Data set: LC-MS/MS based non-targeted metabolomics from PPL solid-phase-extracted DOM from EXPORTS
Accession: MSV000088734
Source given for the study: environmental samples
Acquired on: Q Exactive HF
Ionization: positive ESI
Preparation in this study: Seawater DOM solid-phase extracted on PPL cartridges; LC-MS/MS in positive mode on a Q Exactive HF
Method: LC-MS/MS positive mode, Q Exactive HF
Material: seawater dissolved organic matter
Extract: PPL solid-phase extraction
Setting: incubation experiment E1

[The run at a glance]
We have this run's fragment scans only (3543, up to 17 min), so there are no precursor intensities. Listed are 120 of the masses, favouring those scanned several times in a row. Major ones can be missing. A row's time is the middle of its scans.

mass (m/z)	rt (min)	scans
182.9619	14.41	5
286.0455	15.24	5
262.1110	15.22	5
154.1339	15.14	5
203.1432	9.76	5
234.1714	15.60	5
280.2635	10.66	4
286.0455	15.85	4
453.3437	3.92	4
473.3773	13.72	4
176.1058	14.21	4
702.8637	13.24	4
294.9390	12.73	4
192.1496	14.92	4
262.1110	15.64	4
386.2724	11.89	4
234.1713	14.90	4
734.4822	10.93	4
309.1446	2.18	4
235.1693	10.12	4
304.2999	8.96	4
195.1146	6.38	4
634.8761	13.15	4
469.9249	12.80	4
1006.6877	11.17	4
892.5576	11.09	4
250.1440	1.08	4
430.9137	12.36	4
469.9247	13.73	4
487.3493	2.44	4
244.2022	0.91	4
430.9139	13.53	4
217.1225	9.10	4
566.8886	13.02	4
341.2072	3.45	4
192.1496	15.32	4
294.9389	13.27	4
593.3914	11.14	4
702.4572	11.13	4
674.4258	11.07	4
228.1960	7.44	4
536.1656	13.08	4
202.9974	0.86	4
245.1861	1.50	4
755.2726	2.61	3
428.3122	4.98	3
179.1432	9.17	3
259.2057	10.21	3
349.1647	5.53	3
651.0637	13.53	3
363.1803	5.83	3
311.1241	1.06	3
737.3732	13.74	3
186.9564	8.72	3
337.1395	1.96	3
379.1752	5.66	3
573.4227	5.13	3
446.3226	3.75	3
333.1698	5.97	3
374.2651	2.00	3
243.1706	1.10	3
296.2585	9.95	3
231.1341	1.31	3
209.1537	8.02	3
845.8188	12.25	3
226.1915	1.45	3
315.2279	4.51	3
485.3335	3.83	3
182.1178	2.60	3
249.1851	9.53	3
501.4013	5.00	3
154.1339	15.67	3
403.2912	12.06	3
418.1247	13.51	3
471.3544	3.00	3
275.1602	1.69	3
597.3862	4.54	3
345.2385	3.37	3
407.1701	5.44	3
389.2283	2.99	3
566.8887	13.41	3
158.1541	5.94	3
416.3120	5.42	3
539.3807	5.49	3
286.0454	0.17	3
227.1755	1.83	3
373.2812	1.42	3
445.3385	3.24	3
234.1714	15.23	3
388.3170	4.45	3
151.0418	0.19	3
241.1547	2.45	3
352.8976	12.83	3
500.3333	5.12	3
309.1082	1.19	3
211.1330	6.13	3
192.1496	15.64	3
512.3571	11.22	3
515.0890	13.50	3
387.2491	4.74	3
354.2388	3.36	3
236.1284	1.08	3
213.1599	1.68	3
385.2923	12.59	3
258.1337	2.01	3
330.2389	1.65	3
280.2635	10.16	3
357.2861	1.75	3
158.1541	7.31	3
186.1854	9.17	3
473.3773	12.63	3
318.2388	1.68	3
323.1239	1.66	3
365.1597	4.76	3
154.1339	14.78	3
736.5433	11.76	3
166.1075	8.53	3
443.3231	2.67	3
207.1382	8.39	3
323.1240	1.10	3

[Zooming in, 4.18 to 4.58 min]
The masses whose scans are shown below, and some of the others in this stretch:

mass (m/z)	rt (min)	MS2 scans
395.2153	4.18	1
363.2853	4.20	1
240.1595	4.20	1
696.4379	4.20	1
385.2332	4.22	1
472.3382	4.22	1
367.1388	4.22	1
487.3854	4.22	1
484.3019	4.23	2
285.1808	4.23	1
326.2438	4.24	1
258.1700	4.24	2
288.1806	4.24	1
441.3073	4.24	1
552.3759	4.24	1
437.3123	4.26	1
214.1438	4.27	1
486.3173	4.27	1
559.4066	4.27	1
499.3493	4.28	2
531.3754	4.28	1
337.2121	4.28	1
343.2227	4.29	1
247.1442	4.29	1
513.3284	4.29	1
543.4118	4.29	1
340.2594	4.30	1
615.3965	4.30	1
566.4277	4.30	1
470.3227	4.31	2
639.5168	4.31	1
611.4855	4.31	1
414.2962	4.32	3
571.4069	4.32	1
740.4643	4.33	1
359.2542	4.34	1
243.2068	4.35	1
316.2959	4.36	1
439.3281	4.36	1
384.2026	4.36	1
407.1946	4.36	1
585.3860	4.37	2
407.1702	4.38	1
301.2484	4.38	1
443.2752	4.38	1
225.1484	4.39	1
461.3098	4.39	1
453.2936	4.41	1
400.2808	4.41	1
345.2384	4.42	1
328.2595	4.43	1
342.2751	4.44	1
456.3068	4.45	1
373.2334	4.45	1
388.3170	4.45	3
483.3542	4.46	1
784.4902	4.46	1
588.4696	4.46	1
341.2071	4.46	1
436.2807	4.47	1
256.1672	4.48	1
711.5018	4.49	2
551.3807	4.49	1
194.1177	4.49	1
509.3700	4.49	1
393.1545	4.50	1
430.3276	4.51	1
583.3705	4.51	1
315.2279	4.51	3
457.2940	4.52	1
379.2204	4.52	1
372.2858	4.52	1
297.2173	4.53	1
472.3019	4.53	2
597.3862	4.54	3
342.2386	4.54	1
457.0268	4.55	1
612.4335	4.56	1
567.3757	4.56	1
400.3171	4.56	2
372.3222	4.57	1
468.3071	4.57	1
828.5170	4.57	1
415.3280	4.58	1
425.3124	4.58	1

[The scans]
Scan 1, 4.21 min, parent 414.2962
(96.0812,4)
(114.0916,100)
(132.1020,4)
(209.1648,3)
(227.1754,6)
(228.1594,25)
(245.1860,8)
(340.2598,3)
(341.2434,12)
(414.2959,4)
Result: Likely formula C21H39N3O5 ([M+H]+, ion C21H40N3O5+). (p = 0.96). Likely class: Fatty Acyls.
Chance of each structure for C21H39N3O5 [M+H]+:
CCC(=O)NCCCCCC(=O)NCCCCCC(=O)NCCCCCC(=O)O (in silico): 0.19
none of these: 0.81
Assigned peaks:
114.0916 = C6H12NO+
227.1754 = C12H23N2O2+
228.1594 = C12H22NO3+
245.1860 = C12H25N2O3+
414.2959 = C21H40N3O5+ precursor

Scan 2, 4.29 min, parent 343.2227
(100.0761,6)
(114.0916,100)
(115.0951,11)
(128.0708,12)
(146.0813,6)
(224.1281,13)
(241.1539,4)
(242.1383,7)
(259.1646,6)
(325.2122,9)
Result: Likely formula C17H30N2O5 ([M+H]+, ion C17H31N2O5+). (p = 0.94).
Assigned peaks:
100.0761 = C5H10NO+
114.0916 = C6H12NO+
128.0708 = C6H10NO2+
146.0813 = C6H12NO3+
224.1281 = C12H18NO3+

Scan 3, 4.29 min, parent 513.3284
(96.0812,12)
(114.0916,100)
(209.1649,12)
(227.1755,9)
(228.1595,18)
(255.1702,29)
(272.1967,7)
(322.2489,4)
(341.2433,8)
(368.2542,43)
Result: Tentative composition C25H45N4O7+. This ion alone may not settle the call. (p = 0.87).
Assigned peaks:
96.0812 = C6H10N+
114.0916 = C6H12NO+
209.1649 = C12H21N2O+
227.1755 = C12H23N2O2+
228.1595 = C12H22NO3+
255.1702 = C13H23N2O3+

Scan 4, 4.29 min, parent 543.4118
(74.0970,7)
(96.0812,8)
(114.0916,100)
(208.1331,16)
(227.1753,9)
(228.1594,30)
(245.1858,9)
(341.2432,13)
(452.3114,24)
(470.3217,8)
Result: Low-mass fragments fit 114.0916 C6H12NO+, 96.0812 C6H10N+, 74.0970 C4H12N+.

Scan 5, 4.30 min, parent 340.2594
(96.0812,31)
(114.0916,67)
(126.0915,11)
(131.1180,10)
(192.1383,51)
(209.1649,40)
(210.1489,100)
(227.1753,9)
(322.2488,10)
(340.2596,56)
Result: [M+H]+ of C18H33N3O3; a weak lead is O=C1CCCCCNC(=O)CCCCCNC(=O)CCCCCN1 or something close to it. (p = 0.51).
Chance of each structure:
O=C1CCCCCNC(=O)CCCCCNC(=O)CCCCCN1 as [M+H]+: 0.27
6-[6-(6-aminohexanoylamino)hexanoylamino]hexanoic acid, NCCCCCC(=O)NCCCCCC(=O)NCCCCCC(=O)O as [M+H-H2O]+: 0.10
none of these: 0.63
Assigned peaks:
96.0812 = C6H10N+
114.0916 = C6H12NO+
126.0915 = C7H12NO+
131.1180 = C6H15N2O+
192.1383 = C12H18NO+
209.1649 = C12H21N2O+
210.1489 = C12H20NO2+
227.1753 = C12H23N2O2+
340.2596 = C18H34N3O3+ precursor

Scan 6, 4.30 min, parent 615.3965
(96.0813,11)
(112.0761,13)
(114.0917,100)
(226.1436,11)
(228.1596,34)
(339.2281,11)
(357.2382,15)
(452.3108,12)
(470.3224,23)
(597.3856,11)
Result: Low-mass fragments fit 114.0917 C6H12NO+, 112.0761 C6H10NO+, 96.0813 C6H10N+.

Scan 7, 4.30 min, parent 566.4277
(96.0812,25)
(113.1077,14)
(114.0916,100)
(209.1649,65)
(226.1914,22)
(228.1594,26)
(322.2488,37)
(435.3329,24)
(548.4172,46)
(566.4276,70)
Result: [M+H]+ of C30H55N5O5; best candidate, uncertain: O=C1CCCCCNC(=O)CCCCCNC(=O)CCCCCNC(=O)CCCCCNC(=O)CCCCCN1. (p = 0.58).
Chance of each structure for C30H55N5O5 [M+H]+:
O=C1CCCCCNC(=O)CCCCCNC(=O)CCCCCNC(=O)CCCCCNC(=O)CCCCCN1: 0.58
none of these: 0.42
Assigned peaks:
96.0812 = C6H10N+
113.1077 = C6H13N2+
114.0916 = C6H12NO+
209.1649 = C12H21N2O+
226.1914 = C12H24N3O+
228.1594 = C12H22NO3+
566.4276 = C30H56N5O5+ precursor

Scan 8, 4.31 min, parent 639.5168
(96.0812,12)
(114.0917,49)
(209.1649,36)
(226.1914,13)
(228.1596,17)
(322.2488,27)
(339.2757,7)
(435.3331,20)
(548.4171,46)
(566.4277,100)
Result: Low-mass fragments fit 114.0917 C6H12NO+, 96.0812 C6H10N+.

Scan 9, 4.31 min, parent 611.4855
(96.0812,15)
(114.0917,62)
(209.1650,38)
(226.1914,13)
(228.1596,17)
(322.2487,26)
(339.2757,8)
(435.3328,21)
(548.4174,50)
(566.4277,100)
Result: Low-mass fragments fit 114.0917 C6H12NO+, 96.0812 C6H10N+.

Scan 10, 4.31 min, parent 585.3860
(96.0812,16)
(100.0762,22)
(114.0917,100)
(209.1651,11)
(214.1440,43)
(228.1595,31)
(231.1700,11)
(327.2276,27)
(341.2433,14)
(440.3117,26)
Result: Tentative composition C29H53N4O8+. (p = 0.56).
Assigned peaks:
96.0812 = C6H10N+
100.0762 = C5H10NO+
114.0917 = C6H12NO+
209.1651 = C12H21N2O+
214.1440 = C11H20NO3+
228.1595 = C12H22NO3+

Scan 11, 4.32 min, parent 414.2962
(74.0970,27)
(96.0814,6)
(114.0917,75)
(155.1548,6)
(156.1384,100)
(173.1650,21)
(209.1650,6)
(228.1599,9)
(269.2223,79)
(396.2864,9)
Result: Likely formula C21H39N3O5 ([M+H]+, ion C21H40N3O5+). A better scan would help confirm this. (p = 0.71).
Assigned peaks:
74.0970 = C4H12N+
96.0814 = C6H10N+
114.0917 = C6H12NO+
155.1548 = C9H19N2+
156.1384 = C9H18NO+
173.1650 = C9H21N2O+
209.1650 = C12H21N2O+
228.1599 = C12H22NO3+
269.2223 = C15H29N2O2+
396.2864 = C21H38N3O4+ (H2O lost)

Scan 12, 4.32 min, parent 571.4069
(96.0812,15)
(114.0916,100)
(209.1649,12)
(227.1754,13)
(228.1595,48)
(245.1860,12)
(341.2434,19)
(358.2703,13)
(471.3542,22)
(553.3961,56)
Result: Likely formula C29H54N4O7 ([M+H]+, ion C29H55N4O7+). (p = 0.95).
Chance of each structure for C29H54N4O7 [M+H]+:
CC(C)(C)OC(=O)NCCCCCC(=O)NCCCCCC(=O)NCCCCCC(=O)NCCCCCC(=O)O: 0.43
none of these: 0.57
Assigned peaks:
96.0812 = C6H10N+
114.0916 = C6H12NO+
209.1649 = C12H21N2O+
227.1754 = C12H23N2O2+
228.1595 = C12H22NO3+
245.1860 = C12H25N2O3+
358.2703 = C18H36N3O4+

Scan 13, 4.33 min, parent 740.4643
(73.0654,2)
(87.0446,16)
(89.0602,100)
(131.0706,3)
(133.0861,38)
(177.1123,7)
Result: Likely HO-PEG16-OH, OCCOCCOCCOCCOCCOCCOCCOCCOCCOCCOCCOCCOCCOCCOCCOCCO (C32H66O17, [M+NH4]+). (p = 0.84). Likely class: Organooxygen compounds.
Chance of each structure for C32H66O17 [M+NH4]+:
HO-PEG16-OH, OCCOCCOCCOCCOCCOCCOCCOCCOCCOCCOCCOCCOCCOCCOCCOCCO: 0.84
none of these: 0.16
Assigned peaks:
87.0446 = C4H7O2+
89.0602 = C4H9O2+
133.0861 = C6H13O3+
177.1123 = C8H17O4+

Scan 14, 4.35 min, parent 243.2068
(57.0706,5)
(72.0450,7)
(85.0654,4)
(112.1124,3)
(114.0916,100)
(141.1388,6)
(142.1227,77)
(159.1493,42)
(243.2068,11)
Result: The ion is C13H27N2O2+. (p = 1.00). Likely class: Fatty Acyls.
Assigned peaks:
57.0706 = C4H9+
72.0450 = C3H6NO+
85.0654 = C5H9O+
114.0916 = C6H12NO+
141.1388 = C8H17N2+
142.1227 = C8H16NO+
159.1493 = C8H19N2O+ (C5H8O lost)
243.2068 = C13H27N2O2+ precursor

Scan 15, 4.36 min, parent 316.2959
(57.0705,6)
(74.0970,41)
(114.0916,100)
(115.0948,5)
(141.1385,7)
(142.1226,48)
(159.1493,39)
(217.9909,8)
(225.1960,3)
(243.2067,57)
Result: Low-mass fragments fit 159.1493 C8H19N2O+, 114.0916 C6H12NO+, 74.0970 C4H12N+, 57.0705 C4H9+.

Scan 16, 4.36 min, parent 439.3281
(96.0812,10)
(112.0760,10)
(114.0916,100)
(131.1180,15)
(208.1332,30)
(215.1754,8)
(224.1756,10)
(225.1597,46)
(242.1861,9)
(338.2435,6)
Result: Low-mass fragments fit 131.1180 C6H15N2O+, 114.0916 C6H12NO+, 112.0760 C6H10NO+, 96.0812 C6H10N+.

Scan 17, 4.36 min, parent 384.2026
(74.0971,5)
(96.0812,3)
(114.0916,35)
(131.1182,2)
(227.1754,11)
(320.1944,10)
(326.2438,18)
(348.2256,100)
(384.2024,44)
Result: Tentative composition C19H30NO7+. A better scan would help confirm this. Some main peaks are unassigned, so the spectrum may be mixed.

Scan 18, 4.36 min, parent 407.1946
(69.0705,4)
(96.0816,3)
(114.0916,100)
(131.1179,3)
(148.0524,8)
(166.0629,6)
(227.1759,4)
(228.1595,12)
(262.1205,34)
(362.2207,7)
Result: Tentative formulas, best first: C22H28N2NaO4+, score 0.09. Low-mass fragments fit 114.0916 C6H12NO+.

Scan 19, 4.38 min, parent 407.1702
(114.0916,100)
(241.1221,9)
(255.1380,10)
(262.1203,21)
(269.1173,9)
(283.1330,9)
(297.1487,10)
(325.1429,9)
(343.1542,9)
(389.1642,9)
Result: Tentative composition C21H27O8+. Some main peaks are unassigned, so the spectrum may be mixed.

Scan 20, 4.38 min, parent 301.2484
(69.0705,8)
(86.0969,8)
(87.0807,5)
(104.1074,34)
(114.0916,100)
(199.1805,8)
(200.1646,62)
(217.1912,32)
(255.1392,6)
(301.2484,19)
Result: Likely formula C16H32N2O3 ([M+H]+, ion C16H33N2O3+). (p = 0.76).
Assigned peaks:
69.0705 = C5H9+
86.0969 = C5H12N+
87.0807 = C5H11O+
104.1074 = C5H14NO+
114.0916 = C6H12NO+
199.1805 = C11H23N2O+
200.1646 = C11H22NO2+
217.1912 = C11H25N2O2+ (C5H8O lost)
301.2484 = C16H33N2O3+ precursor

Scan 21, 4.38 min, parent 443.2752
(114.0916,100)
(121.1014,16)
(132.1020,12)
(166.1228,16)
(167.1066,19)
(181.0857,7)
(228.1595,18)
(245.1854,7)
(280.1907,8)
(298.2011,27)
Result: Likely formula C22H38N2O7 ([M+H]+, ion C22H39N2O7+). (p = 0.85).
Assigned peaks:
114.0916 = C6H12NO+
121.1014 = C9H13+
132.1020 = C6H14NO2+
166.1228 = C10H16NO+
167.1066 = C10H15O2+
181.0857 = C10H13O3+
228.1595 = C12H22NO3+

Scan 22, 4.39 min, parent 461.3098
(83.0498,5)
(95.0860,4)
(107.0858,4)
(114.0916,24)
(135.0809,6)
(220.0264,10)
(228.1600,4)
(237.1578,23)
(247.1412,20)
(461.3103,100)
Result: Low-mass fragments fit 135.0809 C9H11O+, 114.0916 C6H12NO+, 107.0858 C8H11+, 95.0860 C7H11+, 83.0498 C5H7O+.

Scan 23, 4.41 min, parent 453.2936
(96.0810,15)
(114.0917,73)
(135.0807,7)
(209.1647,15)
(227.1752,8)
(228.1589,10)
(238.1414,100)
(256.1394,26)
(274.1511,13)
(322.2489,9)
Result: Low-mass fragments fit 135.0807 C9H11O+, 114.0917 C6H12NO+, 96.0810 C6H10N+.

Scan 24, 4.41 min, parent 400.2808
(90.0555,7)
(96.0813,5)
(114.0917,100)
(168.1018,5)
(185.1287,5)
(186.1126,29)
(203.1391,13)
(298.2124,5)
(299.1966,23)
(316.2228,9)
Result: Likely formula C20H37N3O5 ([M+H]+, ion C20H38N3O5+). (p = 0.75).
Assigned peaks:
90.0555 = C3H8NO2+
96.0813 = C6H10N+
114.0917 = C6H12NO+
168.1018 = C9H14NO2+
185.1287 = C9H17N2O2+
186.1126 = C9H16NO3+
203.1391 = C9H19N2O3+

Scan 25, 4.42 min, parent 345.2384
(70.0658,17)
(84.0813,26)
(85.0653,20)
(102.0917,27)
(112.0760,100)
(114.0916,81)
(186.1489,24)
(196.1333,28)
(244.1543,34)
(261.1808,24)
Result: Likely formula C17H32N2O5 ([M+H]+, ion C17H33N2O5+). (p = 0.90).
Assigned peaks:
70.0658 = C4H8N+
84.0813 = C5H10N+
85.0653 = C5H9O+
102.0917 = C5H12NO+
112.0760 = C6H10NO+
114.0916 = C6H12NO+
186.1489 = C10H20NO2+
196.1333 = C11H18NO2+
244.1543 = C12H22NO4+

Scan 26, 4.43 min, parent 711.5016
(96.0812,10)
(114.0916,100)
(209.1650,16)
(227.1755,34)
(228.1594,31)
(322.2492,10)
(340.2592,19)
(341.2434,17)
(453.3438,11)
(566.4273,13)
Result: Tentative composition C36H67N6O8+. (p = 0.60).
Chance of each structure for C36H66N6O8 [M+H]+:
NC(=O)CCCCCNC(=O)CCCCCNC(=O)CCCCCNC(=O)CCCCCNC(=O)CCCCCNC(=O)CCCCC(=O)O (in silico): 0.10
none of these: 0.90
Assigned peaks:
96.0812 = C6H10N+
114.0916 = C6H12NO+
209.1650 = C12H21N2O+
227.1755 = C12H23N2O2+
228.1594 = C12H22NO3+
322.2492 = C18H32N3O2+
340.2592 = C16H32N6O2+•
341.2434 = C16H31N5O3+•
453.3438 = C23H49O8+

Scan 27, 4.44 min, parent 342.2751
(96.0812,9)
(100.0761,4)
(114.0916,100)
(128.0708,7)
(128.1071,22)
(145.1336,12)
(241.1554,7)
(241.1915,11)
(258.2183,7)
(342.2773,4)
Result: Likely formula C18H35N3O3 ([M+H]+, ion C18H36N3O3+). (p = 0.96).
Assigned peaks:
96.0812 = C6H10N+
100.0761 = C5H10NO+
114.0916 = C6H12NO+
128.0708 = C6H10NO2+
128.1071 = C7H14NO+
145.1336 = C7H17N2O+
241.1554 = C12H21N2O3+
241.1915 = C13H25N2O2+
258.2183 = C13H28N3O2+ (C5H8O lost)
342.2773 = C18H36N3O3+ precursor

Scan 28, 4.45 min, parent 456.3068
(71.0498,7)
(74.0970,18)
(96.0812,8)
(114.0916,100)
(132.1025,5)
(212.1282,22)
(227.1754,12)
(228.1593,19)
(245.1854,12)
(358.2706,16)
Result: Tentative composition C23H42N3O6+. (p = 0.68).
Assigned peaks:
71.0498 = C4H7O+
74.0970 = C4H12N+
96.0812 = C6H10N+
114.0916 = C6H12NO+
132.1025 = C6H14NO2+
212.1282 = C11H18NO3+
227.1754 = C12H23N2O2+
228.1593 = C12H22NO3+
358.2706 = C18H36N3O4+ (C5H6O2 lost)

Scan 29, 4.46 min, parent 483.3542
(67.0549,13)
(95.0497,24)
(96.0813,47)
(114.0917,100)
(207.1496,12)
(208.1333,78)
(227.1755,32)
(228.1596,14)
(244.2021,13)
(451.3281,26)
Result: Likely formula C25H46N4O5 ([M+H]+, ion C25H47N4O5+). (p = 0.87).
Assigned peaks:
67.0549 = C5H7+
95.0497 = C6H7O+
96.0813 = C6H10N+
114.0917 = C6H12NO+
207.1496 = C12H19N2O+
208.1333 = C12H18NO2+
227.1755 = C12H23N2O2+
228.1596 = C12H22NO3+
244.2021 = C12H26N3O2+

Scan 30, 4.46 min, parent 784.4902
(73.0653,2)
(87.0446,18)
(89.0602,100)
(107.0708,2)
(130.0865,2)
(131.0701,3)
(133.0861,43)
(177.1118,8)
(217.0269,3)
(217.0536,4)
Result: Likely HO-PEG17-OH, OCCOCCOCCOCCOCCOCCOCCOCCOCCOCCOCCOCCOCCOCCOCCOCCOCCO (C34H70O18, [M+NH4]+). (p = 0.87). Likely class: Organooxygen compounds.
Chance of each structure for C34H70O18 [M+NH4]+:
HO-PEG17-OH, OCCOCCOCCOCCOCCOCCOCCOCCOCCOCCOCCOCCOCCOCCOCCOCCOCCO: 0.87
none of these: 0.13
Assigned peaks:
87.0446 = C4H7O2+
89.0602 = C4H9O2+
133.0861 = C6H13O3+

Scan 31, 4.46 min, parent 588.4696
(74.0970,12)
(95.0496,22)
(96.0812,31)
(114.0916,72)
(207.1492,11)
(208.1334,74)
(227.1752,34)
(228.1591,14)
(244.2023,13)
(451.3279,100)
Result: Low-mass fragments fit 114.0916 C6H12NO+, 96.0812 C6H10N+, 95.0496 C6H7O+, 74.0970 C4H12N+.

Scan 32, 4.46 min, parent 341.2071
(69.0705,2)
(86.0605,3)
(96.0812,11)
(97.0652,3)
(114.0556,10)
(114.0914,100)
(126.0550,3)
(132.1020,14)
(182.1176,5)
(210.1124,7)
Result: Likely formula C17H28N2O5 ([M+H]+, ion C17H29N2O5+). (p = 0.88).
Chance of each structure for C17H28N2O5 [M+H]+:
CC1CC(=O)N(CCCCCC(=O)NCCCCCC(=O)O)C1=O (in silico): 0.14
none of these: 0.86
Assigned peaks:
96.0812 = C6H10N+
114.0556 = C5H8NO2+
114.0914 = C6H12NO+
132.1020 = C6H14NO2+
182.1176 = C10H16NO2+
210.1124 = C11H16NO3+

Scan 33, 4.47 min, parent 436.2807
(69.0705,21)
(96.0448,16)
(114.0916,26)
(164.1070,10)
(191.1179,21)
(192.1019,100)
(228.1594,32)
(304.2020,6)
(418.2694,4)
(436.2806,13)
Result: Likely formula C23H37N3O5 ([M+H]+, ion C23H38N3O5+). (p = 0.88). Likely class: Fatty Acyls.
Assigned peaks:
69.0705 = C5H9+
96.0448 = C5H6NO+
114.0916 = C6H12NO+
164.1070 = C10H14NO+
191.1179 = C11H15N2O+
192.1019 = C11H14NO2+
228.1594 = C12H22NO3+
436.2806 = C23H38N3O5+ precursor

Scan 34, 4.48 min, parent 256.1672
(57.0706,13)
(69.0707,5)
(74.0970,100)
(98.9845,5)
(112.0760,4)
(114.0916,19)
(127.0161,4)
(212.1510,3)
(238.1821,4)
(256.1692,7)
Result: Tentative composition C17H22NO+. (p = 0.67).
Assigned peaks:
57.0706 = C4H9+
69.0707 = C5H9+
74.0970 = C4H12N+
114.0916 = C6H12NO+
256.1692 = C17H22NO+ precursor

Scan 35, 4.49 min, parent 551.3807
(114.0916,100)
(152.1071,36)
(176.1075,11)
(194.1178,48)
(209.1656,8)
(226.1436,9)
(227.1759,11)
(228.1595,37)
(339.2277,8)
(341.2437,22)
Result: Low-mass fragments fit 152.1071 C9H14NO+, 114.0916 C6H12NO+.

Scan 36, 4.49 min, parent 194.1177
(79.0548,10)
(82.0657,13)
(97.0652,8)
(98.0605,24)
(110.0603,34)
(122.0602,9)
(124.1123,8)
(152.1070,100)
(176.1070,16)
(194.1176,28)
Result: The ion is C11H16NO2+. (p = 1.00).
Assigned peaks:
79.0548 = C6H7+
82.0657 = C5H8N+
97.0652 = C6H9O+ (C5H7NO lost)
98.0605 = C5H8NO+ (C6H8O lost)
110.0603 = C6H8NO+ (C5H8O lost)
122.0602 = C7H8NO+ (C4H8O lost)
124.1123 = C8H14N+ (C3H2O2 lost)
152.1070 = C9H14NO+ (C2H2O lost)
176.1070 = C11H14NO+ (H2O lost)
194.1176 = C11H16NO2+ precursor

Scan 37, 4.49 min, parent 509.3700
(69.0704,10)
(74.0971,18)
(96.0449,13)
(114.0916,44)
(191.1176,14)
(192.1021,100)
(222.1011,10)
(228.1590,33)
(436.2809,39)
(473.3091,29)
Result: Tentative composition C27H49N4O5+. This ion alone may not settle the call. (p = 0.52).
Assigned peaks:
69.0704 = C5H9+
74.0971 = C4H12N+
96.0449 = C5H6NO+
114.0916 = C6H12NO+
191.1176 = C11H15N2O+
192.1021 = C11H14NO2+
222.1011 = C11H14N2O3+•
436.2809 = C23H38N3O5+ (C4H11N lost)

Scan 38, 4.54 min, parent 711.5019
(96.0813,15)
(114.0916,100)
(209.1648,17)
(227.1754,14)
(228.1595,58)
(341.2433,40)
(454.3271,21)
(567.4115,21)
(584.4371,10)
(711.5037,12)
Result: Low-mass fragments fit 114.0916 C6H12NO+, 96.0813 C6H10N+.

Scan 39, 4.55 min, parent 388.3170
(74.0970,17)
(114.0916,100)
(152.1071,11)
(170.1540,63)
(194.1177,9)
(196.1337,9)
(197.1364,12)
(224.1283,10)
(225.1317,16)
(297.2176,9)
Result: Tentative composition C20H42N3O4+. (p = 0.53).
Assigned peaks:
74.0970 = C4H12N+
114.0916 = C6H12NO+
152.1071 = C9H14NO+
170.1540 = C10H20NO+
194.1177 = C11H16NO2+
196.1337 = C11H18NO2+

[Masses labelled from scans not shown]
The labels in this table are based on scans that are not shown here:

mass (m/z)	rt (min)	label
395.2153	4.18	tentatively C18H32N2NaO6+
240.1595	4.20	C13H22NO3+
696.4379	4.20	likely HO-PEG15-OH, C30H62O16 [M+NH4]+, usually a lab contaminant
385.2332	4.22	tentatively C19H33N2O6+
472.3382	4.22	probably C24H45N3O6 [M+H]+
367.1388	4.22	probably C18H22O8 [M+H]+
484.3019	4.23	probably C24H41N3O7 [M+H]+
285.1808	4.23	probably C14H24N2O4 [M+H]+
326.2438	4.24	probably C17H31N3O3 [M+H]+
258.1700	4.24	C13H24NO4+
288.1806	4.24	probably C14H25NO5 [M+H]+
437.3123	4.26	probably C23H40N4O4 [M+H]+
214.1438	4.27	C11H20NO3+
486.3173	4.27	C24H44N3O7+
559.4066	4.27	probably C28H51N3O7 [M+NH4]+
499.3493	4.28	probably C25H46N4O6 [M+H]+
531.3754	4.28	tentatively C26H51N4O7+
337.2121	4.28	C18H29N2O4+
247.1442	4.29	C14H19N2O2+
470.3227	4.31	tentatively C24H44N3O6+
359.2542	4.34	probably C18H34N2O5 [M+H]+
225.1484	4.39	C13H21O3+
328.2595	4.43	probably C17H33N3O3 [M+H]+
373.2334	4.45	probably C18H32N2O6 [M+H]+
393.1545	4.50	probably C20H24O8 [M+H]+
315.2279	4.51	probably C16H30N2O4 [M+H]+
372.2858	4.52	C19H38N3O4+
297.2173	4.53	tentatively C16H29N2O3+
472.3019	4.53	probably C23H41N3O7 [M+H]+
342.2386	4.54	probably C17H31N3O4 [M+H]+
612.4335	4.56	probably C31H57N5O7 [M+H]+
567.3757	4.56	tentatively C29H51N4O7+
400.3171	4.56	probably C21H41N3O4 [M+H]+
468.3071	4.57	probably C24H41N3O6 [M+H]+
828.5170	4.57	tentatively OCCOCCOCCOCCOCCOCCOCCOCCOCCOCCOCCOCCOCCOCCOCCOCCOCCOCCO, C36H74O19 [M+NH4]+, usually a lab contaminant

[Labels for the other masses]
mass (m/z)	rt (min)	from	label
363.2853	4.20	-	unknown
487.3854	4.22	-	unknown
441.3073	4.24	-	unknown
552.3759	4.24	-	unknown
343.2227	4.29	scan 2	probably C17H30N2O5 [M+H]+
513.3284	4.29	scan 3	tentatively C25H45N4O7+
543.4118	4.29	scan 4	unknown
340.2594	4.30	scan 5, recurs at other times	tentatively O=C1CCCCCNC(=O)CCCCCNC(=O)CCCCCN1 or an isomer, C18H33N3O3 [M+H]+, usually a lab contaminant (perhaps background, or a peak's tail)
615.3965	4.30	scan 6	unknown
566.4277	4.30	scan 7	tentatively O=C1CCCCCNC(=O)CCCCCNC(=O)CCCCCNC(=O)CCCCCNC(=O)CCCCCN1, C30H55N5O5 [M+H]+, usually a lab contaminant
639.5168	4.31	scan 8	unknown
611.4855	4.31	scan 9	unknown
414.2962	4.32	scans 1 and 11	probably C21H39N3O5 [M+H]+
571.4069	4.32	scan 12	probably C29H54N4O7 [M+H]+
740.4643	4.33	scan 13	likely HO-PEG16-OH, C32H66O17 [M+NH4]+, usually a lab contaminant
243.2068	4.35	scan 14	C13H27N2O2+
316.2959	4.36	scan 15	unknown
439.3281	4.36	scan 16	unknown
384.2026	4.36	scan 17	tentatively C19H30NO7+ (the spectrum may be mixed)
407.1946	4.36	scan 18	unknown
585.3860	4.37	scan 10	tentatively C29H53N4O8+
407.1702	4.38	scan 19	tentatively C21H27O8+ (the spectrum may be mixed)
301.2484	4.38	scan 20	probably C16H32N2O3 [M+H]+
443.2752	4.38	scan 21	probably C22H38N2O7 [M+H]+
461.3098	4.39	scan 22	unknown
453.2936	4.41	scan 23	unknown
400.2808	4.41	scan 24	probably C20H37N3O5 [M+H]+
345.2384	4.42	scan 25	probably C17H32N2O5 [M+H]+
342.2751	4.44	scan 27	probably C18H35N3O3 [M+H]+
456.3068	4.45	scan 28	tentatively C23H42N3O6+
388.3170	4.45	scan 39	tentatively C20H42N3O4+
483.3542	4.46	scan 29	probably C25H46N4O5 [M+H]+
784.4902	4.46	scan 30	likely HO-PEG17-OH, C34H70O18 [M+NH4]+, usually a lab contaminant
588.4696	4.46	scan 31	unknown
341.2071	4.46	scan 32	probably C17H28N2O5 [M+H]+
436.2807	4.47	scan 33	probably C23H37N3O5 [M+H]+
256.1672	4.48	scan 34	tentatively C17H22NO+
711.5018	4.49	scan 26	tentatively C36H67N6O8+
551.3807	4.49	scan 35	unknown
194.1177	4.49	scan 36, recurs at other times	C11H16NO2+ (perhaps background, or a peak's tail)
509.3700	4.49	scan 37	tentatively C27H49N4O5+
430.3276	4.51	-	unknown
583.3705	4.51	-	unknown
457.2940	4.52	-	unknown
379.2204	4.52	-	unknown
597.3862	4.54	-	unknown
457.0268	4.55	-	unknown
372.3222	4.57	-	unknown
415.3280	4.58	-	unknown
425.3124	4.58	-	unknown